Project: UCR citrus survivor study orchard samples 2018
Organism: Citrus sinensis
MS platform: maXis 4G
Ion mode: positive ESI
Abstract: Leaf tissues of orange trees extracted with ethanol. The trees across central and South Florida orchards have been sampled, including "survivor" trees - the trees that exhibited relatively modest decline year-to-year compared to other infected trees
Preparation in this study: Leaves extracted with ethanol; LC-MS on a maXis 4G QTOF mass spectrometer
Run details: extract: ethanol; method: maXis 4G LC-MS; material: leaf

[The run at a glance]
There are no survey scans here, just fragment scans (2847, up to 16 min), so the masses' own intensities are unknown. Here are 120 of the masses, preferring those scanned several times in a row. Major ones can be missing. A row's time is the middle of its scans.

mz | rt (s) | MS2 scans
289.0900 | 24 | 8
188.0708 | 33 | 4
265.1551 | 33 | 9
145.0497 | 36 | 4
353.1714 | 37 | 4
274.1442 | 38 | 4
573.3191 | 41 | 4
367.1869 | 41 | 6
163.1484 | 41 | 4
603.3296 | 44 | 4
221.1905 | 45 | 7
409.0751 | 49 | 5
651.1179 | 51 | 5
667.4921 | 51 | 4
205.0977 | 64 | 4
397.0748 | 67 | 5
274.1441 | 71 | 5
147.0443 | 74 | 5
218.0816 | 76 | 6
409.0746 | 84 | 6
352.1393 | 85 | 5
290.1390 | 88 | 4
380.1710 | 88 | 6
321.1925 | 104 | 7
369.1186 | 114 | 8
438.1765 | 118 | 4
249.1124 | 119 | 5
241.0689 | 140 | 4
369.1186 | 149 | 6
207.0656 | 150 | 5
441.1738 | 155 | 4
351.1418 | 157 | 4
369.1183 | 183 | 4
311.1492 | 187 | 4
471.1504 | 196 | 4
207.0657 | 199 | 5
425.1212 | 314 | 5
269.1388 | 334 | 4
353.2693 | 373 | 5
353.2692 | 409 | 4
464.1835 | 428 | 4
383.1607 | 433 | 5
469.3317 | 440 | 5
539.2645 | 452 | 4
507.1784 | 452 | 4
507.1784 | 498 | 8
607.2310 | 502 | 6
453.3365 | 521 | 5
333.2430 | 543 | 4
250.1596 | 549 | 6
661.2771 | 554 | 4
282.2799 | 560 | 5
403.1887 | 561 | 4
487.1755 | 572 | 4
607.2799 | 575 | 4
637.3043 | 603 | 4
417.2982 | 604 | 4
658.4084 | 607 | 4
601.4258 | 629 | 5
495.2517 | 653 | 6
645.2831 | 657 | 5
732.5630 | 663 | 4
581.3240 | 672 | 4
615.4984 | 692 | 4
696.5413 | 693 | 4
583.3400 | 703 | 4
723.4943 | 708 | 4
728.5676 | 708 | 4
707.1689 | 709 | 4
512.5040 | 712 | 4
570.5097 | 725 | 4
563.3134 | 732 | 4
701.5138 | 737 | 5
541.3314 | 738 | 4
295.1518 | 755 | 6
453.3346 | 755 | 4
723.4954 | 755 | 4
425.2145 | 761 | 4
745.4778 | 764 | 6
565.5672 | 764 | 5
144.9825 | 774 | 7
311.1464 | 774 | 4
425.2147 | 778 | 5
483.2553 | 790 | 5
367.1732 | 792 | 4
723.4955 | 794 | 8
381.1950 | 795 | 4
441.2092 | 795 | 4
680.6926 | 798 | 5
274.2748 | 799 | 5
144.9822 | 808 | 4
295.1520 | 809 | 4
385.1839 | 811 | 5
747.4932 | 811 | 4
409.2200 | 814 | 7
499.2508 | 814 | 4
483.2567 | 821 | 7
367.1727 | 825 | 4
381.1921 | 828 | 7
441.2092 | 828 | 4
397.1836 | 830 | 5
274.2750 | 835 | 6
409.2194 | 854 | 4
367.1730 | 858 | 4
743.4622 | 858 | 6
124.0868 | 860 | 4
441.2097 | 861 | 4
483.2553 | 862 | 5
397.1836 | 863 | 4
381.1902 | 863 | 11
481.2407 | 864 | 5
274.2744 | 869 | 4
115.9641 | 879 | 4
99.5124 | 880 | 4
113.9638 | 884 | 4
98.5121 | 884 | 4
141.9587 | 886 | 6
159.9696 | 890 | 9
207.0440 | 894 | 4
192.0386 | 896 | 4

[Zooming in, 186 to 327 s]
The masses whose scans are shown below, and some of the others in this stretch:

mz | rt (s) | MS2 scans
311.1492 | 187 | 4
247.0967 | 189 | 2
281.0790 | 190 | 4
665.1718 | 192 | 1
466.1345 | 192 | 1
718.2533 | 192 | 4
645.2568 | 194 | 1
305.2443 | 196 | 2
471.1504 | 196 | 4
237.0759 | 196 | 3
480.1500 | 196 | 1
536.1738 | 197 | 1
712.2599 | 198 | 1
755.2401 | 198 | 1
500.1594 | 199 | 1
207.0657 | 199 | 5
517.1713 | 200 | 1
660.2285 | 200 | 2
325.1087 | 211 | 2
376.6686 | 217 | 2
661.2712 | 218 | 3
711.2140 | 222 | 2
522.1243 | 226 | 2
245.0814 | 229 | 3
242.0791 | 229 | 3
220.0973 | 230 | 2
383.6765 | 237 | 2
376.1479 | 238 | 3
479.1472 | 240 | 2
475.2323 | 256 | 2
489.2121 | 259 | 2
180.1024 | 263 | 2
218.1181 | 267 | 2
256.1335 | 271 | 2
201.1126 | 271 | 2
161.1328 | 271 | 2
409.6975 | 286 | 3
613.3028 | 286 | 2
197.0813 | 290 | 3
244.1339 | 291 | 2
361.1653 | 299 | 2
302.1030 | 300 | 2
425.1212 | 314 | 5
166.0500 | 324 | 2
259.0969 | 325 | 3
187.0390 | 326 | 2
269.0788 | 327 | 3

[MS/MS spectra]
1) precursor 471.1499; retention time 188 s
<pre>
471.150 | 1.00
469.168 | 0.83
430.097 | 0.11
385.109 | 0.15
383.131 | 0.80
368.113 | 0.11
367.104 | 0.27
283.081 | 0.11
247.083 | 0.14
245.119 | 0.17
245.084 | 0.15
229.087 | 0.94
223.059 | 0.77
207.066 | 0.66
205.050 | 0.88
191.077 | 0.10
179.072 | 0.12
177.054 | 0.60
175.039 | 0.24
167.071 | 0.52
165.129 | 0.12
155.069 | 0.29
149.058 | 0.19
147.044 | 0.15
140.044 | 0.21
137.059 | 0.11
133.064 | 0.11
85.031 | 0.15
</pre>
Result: Ion formula probably C21H27O12+. This scan alone may not settle the call.

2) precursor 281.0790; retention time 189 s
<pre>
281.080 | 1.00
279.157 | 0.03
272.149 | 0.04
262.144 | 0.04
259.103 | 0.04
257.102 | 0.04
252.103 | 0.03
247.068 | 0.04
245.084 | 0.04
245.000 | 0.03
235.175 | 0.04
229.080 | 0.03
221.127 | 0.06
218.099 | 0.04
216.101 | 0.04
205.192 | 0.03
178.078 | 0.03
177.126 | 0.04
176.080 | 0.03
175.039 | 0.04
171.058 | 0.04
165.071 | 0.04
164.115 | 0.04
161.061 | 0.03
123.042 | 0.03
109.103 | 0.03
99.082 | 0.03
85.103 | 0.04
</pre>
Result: Ion formula probably C15H14NaO4+. This scan alone may not settle the call.

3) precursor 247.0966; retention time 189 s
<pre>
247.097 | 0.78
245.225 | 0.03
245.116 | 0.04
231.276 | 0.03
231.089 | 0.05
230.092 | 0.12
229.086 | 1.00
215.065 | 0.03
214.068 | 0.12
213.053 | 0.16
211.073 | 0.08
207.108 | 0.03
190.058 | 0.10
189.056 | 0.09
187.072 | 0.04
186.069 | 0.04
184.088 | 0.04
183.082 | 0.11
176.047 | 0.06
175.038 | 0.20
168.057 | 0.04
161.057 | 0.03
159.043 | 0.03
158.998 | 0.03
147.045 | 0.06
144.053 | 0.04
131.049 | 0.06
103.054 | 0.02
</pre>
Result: The ion is C14H15O4+. This scan alone may not settle the call.
Peaks: 131.049 = C9H7O+; 229.086 = C14H13O3+ (H2O lost); 247.097 = C14H15O4+ precursor
Chance of each structure for C14H14O4 [M+H]+: Marmesin, CC(C)(O)C1Cc2cc3ccc(=O)oc3cc2O1 (0.09); Aegelinol, CC1(C)Oc2cc3oc(=O)ccc3cc2CC1O (0.07); 7-hydroxy-6-(3-hydroxy-3-methylbut-1-enyl)chromen-2-one, CC(C)(O)C=Cc1cc2ccc(=O)oc2cc1O (0.03); other (0.81)

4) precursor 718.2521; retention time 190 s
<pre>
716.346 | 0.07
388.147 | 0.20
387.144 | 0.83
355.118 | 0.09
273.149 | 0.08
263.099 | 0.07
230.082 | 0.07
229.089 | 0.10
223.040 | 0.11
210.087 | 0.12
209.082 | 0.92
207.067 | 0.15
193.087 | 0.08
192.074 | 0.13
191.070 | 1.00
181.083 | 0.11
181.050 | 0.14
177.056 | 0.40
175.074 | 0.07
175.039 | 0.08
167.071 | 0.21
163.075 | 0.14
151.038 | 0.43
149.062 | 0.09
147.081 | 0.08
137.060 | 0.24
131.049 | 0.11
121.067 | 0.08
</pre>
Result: Low-mass fragments fit 167.071 C9H11O3+, 137.060 C8H9O2+.

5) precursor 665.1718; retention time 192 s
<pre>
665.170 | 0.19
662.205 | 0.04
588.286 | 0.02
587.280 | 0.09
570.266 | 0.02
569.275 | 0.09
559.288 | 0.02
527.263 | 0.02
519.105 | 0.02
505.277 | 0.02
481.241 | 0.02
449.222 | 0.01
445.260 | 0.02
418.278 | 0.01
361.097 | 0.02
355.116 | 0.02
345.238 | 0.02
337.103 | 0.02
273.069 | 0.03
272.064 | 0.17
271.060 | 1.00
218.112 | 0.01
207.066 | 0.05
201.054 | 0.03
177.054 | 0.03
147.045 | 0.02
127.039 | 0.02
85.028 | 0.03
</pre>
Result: [M+H]+ of C30H32O17; a weak lead is Apigenin 7-(6''-malonylneohesperidoside), CC1OC(OC2C(Oc3cc(O)c4c(=O)cc(-c5ccc(O)cc5)oc4c3)OC(COC(=O)CC(=O)O)C(O)C2O)C(O)C(O)C1O or something close to it. This scan alone may not settle the call.
Peaks: 207.066 = C11H11O4+; 271.060 = C15H11O5+; 665.170 = C30H33O17+ precursor
Chance of each structure for C30H32O17 [M+H]+: Apigenin 7-(6''-malonylneohesperidoside), CC1OC(OC2C(Oc3cc(O)c4c(=O)cc(-c5ccc(O)cc5)oc4c3)OC(COC(=O)CC(=O)O)C(O)C2O)C(O)C(O)C1O (0.26); other (0.74)

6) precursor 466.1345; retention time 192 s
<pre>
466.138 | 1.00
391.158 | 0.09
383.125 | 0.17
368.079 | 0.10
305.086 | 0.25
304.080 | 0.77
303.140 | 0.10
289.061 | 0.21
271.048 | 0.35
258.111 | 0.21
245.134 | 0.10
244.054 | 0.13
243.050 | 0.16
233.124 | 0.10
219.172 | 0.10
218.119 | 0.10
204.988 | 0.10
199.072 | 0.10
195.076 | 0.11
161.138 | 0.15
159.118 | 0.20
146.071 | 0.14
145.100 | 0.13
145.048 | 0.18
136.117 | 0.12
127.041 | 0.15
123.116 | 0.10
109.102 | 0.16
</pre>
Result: Low-mass fragments fit 146.071 C8H8N3+.

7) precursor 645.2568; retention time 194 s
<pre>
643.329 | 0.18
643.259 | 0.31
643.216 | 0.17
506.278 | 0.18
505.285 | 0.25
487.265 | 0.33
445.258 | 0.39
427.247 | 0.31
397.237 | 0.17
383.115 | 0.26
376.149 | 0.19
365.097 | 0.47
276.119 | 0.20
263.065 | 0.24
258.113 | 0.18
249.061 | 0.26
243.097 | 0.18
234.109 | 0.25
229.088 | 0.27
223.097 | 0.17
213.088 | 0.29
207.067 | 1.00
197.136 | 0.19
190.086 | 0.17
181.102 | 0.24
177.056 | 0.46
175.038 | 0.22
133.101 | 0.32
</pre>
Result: Low-mass fragments fit 133.101 C10H13+.

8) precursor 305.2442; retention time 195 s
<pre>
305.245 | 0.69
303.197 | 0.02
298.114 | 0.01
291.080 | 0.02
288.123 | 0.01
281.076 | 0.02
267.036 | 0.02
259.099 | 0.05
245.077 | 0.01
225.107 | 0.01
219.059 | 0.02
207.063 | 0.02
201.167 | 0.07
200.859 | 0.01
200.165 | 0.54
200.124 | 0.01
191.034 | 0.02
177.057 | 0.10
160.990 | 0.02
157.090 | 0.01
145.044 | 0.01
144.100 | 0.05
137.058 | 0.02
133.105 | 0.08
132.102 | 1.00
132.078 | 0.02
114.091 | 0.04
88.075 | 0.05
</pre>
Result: Formula candidates: C15H33N2O4+, score 0.26. Low-mass fragments fit 132.102 C6H14NO2+.

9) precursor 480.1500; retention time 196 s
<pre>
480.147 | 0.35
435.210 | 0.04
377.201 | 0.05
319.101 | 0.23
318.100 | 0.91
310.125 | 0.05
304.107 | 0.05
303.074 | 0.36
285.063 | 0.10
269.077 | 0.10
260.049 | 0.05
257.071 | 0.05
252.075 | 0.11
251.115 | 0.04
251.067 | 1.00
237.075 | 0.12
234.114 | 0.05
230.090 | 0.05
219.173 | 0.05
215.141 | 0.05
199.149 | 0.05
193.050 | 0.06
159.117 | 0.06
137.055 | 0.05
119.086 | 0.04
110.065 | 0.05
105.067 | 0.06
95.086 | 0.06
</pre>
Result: Ion formula probably C22H26NO11+. This scan alone may not settle the call.

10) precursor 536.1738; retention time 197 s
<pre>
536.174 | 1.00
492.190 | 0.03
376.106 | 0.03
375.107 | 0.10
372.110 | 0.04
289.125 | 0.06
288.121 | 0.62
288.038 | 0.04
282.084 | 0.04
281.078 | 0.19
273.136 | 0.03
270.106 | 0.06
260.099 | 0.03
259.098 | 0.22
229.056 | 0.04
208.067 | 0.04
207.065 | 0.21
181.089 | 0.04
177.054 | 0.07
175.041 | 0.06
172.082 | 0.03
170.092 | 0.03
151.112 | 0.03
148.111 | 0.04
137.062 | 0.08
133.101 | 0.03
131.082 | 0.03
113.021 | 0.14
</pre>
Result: Ion formula probably C23H31NNaO12+. This scan alone may not settle the call.
Peaks: 113.021 = C3H6NaO3+; 133.101 = C10H13+; 151.112 = C10H15O+; 177.054 = C10H9O3+; 207.065 = C11H11O4+; 229.056 = C6H13O9+; 281.078 = C15H14NaO4+; 288.121 = C14H19NNaO4+; 375.107 = C19H19O8+; 536.174 = C23H31NNaO12+ precursor

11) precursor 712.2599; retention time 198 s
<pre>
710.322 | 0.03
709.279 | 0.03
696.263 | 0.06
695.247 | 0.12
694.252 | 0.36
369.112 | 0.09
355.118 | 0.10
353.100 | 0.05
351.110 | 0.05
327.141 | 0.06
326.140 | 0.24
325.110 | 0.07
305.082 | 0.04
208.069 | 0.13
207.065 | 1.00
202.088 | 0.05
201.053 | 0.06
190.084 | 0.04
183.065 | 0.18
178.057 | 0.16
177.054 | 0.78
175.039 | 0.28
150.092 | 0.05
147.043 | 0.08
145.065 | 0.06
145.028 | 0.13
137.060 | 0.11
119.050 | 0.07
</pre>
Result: C36H42NO14+; most likely C36H41NO14 as [M+H]+. No structure assigned. Class: Cinnamic acids and derivatives.
Peaks: 119.050 = C8H7O+; 137.060 = C8H9O2+; 145.028 = C9H5O2+; 145.065 = C10H9O+; 150.092 = C9H12NO+; 175.039 = C10H7O3+; 177.054 = C10H9O3+; 183.065 = C9H11O4+; 207.065 = C11H11O4+; 326.140 = C19H20NO4+; 355.118 = C20H19O6+; 369.112 = C24H17O4+; 694.252 = C36H40NO13+ (H2O lost)

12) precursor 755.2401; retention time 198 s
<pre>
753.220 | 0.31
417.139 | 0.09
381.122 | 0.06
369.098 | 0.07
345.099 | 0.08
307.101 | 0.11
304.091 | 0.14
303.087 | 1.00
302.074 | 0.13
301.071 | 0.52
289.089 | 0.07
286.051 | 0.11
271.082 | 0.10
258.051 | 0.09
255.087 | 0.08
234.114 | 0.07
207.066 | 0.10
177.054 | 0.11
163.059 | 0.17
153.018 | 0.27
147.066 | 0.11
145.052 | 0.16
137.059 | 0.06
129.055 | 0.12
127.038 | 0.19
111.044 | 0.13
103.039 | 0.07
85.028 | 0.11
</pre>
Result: C34H43O19+; most likely C34H42O19 as [M+H]+. No structure assigned.
Peaks: 85.028 = C4H5O2+; 103.039 = C4H7O3+; 111.044 = C6H7O2+; 129.055 = C6H9O3+; 137.059 = C8H9O2+; 147.066 = C6H11O4+; 153.018 = C7H5O4+; 163.059 = C6H11O5+; 207.066 = C11H11O4+; 255.087 = C12H15O6+; 271.082 = C12H15O7+; 301.071 = C16H13O6+; 303.087 = C16H15O6+; 369.098 = C20H17O7+; 417.139 = C18H25O11+
Chance of each structure for C34H42O19 [M+H]+: Brutieridin, COc1ccc(C2CC(=O)c3c(O)cc(OC4OC(COC(=O)CC(C)(O)CC(=O)O)C(O)C(O)C4OC4OC(C)C(O)C(O)C4O)cc3O2)cc1O (0.23); COc1cc(C2CC(=O)c3c(O)cc(OC4OC(COC(=O)CC(C)(O)CC(=O)O)C(O)C(O)C4OC4OC(C)C(O)C(O)C4O)cc3O2)ccc1O (0.18); other (0.59)

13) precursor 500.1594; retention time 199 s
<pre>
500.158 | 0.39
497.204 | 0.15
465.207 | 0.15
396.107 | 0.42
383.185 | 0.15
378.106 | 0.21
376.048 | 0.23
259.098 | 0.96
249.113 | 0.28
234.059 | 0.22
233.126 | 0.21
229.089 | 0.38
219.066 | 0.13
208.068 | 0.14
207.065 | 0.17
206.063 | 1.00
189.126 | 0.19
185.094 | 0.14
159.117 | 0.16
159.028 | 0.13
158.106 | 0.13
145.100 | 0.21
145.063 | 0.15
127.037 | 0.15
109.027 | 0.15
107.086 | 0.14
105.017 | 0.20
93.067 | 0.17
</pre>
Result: Low-mass fragments fit 159.117 C12H15+, 107.086 C8H11+.

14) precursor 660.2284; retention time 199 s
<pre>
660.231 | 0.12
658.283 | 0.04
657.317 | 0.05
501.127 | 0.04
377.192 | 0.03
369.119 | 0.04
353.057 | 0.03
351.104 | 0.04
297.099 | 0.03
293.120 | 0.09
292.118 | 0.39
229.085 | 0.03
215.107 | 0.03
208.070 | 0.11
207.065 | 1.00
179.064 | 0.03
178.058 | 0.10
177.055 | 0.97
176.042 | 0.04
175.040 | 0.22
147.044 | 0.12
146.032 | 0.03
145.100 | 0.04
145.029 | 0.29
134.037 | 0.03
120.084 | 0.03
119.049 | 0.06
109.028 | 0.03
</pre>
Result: C32H38NO14+; most likely C32H37NO14 as [M+H]+. No structure assigned.
Peaks: 119.049 = C8H7O+; 145.029 = C9H5O2+; 147.044 = C9H7O2+; 177.055 = C10H9O3+; 207.065 = C11H11O4+; 292.118 = C15H18NO5+; 660.231 = C32H38NO14+ precursor

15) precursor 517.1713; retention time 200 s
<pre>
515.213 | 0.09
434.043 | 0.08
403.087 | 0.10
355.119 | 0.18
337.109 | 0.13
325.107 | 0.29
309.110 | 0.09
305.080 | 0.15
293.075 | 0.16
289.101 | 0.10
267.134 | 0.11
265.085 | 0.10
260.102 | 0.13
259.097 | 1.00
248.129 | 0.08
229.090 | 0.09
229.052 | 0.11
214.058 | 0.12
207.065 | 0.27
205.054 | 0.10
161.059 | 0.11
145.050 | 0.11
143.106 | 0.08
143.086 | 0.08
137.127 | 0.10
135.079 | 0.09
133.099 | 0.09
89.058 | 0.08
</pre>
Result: Ion formula probably C26H29O11+.
Peaks: 143.086 = C11H11+; 145.050 = C6H9O4+; 207.065 = C11H11O4+; 259.097 = C15H15O4+; 289.101 = C23H13+; 305.080 = C19H13O4+; 325.107 = C19H17O5+; 355.119 = C20H19O6+

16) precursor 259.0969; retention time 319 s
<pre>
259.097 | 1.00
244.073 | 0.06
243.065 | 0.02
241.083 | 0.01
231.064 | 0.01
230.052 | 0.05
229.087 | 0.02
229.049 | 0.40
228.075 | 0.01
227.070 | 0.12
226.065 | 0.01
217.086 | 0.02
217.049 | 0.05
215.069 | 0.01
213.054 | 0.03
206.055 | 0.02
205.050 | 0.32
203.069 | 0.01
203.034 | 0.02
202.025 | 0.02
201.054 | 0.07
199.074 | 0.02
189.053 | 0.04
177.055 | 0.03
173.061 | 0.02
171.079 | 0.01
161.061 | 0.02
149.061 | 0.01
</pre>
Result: C15H15O4+; most likely C15H14O4 as [M+H]+. No structure assigned. Class: Coumarins and derivatives.
Peaks: 161.061 = C10H9O2+ (C5H6O2 lost); 177.055 = C10H9O3+ (C5H6O lost); 201.054 = C12H9O3+ (C3H6O lost); 203.034 = C11H7O4+ (C4H8 lost); 205.050 = C11H9O4+ (C4H6 lost); 217.049 = C12H9O4+ (C3H6 lost); 217.086 = C13H13O3+ (C2H2O lost); 227.070 = C14H11O3+ (CH4O lost); 229.049 = C13H9O4+ (C2H6 lost); 229.087 = C14H13O3+ (CH2O lost); 243.065 = C14H11O4+ (CH4 lost); 244.073 = C14H12O4+•; 259.097 = C15H15O4+ precursor
Chance of each structure for C15H14O4 [M+H]+: Xanthoxyletin, COc1c2c(cc3oc(=O)ccc13)OC(C)(C)C=C2 (0.24); 5-Methoxyseselin, COc1cc2c(c3oc(=O)ccc13)C=CC(C)(C)O2 (0.07); other (0.69)

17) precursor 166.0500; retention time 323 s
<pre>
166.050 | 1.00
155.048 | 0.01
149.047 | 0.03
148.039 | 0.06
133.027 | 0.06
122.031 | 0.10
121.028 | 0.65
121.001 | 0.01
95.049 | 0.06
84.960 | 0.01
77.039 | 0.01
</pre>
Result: C8H8NO3+; most likely C8H7NO3 as [M+H]+. No structure assigned.
Peaks: 95.049 = C6H7O+ (C2HNO2 lost); 121.028 = C7H5O2+ (CH3NO lost); 148.039 = C8H6NO2+ (H2O lost); 166.050 = C8H8NO3+ precursor
Chance of each structure for C8H7NO3 [M+H]+: 3-hydroxy-2H-1,3-benzoxazin-4-one, O=C1c2ccccc2OCN1O (0.22); PHBA, O=C(C=NO)c1ccc(O)cc1 (0.15); 2-hydroxyimino-1-(3-hydroxyphenyl)ethanone, O=C(C=NO)c1cccc(O)c1 (0.04); 3-hydroxy-2,3-dihydro-1,2-benzoxazin-4-one, O=C1c2ccccc2ONC1O (0.03); other (0.56)

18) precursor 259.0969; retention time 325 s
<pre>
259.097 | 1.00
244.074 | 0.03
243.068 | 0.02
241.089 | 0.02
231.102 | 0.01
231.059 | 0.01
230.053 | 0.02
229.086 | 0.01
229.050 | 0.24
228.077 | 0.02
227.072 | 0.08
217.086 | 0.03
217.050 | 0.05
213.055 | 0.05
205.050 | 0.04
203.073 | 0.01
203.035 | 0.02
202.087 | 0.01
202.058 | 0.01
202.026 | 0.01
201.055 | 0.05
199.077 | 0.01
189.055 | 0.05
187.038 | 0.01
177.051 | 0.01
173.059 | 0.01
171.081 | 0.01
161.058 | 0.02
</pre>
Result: C15H15O4+; most likely C15H14O4 as [M+H]+. No structure assigned. Class: Coumarins and derivatives.
Peaks: 171.081 = C12H11O+ (C3H4O3 lost); 173.059 = C11H9O2+ (C4H6O2 lost); 189.055 = C11H9O3+ (C4H6O lost); 201.055 = C12H9O3+ (C3H6O lost); 203.035 = C11H7O4+ (C4H8 lost); 205.050 = C11H9O4+ (C4H6 lost); 213.055 = C13H9O3+ (C2H6O lost); 217.050 = C12H9O4+ (C3H6 lost); 217.086 = C13H13O3+ (C2H2O lost); 229.050 = C13H9O4+ (C2H6 lost); 229.086 = C14H13O3+ (CH2O lost); 231.102 = C14H15O3+ (CO lost); 244.074 = C14H12O4+•; 259.097 = C15H15O4+ precursor
Chance of each structure for C15H14O4 [M+H]+: Xanthoxyletin, COc1c2c(cc3oc(=O)ccc13)OC(C)(C)C=C2 (0.24); 5-Methoxyseselin, COc1cc2c(c3oc(=O)ccc13)C=CC(C)(C)O2 (0.07); other (0.69)

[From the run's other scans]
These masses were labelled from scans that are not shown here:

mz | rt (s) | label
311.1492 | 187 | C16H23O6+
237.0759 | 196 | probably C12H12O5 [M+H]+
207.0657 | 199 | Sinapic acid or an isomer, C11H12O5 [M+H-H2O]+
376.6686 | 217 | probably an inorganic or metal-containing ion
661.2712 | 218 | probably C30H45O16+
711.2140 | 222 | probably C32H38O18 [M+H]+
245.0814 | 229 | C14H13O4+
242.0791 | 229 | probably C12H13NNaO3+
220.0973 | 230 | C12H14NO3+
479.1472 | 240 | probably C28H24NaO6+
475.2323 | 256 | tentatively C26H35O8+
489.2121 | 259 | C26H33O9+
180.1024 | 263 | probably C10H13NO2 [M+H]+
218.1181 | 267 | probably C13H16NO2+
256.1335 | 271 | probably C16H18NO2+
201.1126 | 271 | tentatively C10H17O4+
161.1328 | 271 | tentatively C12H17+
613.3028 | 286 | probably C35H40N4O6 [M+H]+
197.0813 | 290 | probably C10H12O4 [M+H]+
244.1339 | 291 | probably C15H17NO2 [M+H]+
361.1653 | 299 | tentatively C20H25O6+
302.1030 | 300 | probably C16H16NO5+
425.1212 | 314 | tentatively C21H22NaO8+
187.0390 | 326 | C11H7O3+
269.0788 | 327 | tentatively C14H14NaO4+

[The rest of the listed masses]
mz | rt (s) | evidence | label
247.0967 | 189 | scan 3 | probably C14H15O4+
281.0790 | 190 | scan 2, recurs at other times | tentatively C15H14NaO4+ (perhaps background, or a peak's tail)
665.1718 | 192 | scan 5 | tentatively Apigenin 7-(6''-malonylneohesperidoside) or an isomer, C30H32O17 [M+H]+
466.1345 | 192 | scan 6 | unlabelled
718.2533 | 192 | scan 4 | unlabelled
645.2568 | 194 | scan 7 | unlabelled
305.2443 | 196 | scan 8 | unlabelled
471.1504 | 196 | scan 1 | tentatively C21H27O12+
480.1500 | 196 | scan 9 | tentatively C22H26NO11+
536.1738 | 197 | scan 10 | tentatively C23H31NNaO12+
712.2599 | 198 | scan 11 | probably C36H41NO14 [M+H]+
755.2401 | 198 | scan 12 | probably C34H42O19 [M+H]+
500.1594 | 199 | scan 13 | unlabelled
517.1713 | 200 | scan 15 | tentatively C26H29O11+
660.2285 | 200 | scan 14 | probably C32H37NO14 [M+H]+
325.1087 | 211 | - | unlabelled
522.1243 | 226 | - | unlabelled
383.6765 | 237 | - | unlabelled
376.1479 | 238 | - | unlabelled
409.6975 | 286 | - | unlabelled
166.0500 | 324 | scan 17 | probably C8H7NO3 [M+H]+
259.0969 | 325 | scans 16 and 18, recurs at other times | probably C15H14O4 [M+H]+ (perhaps background, or a peak's tail)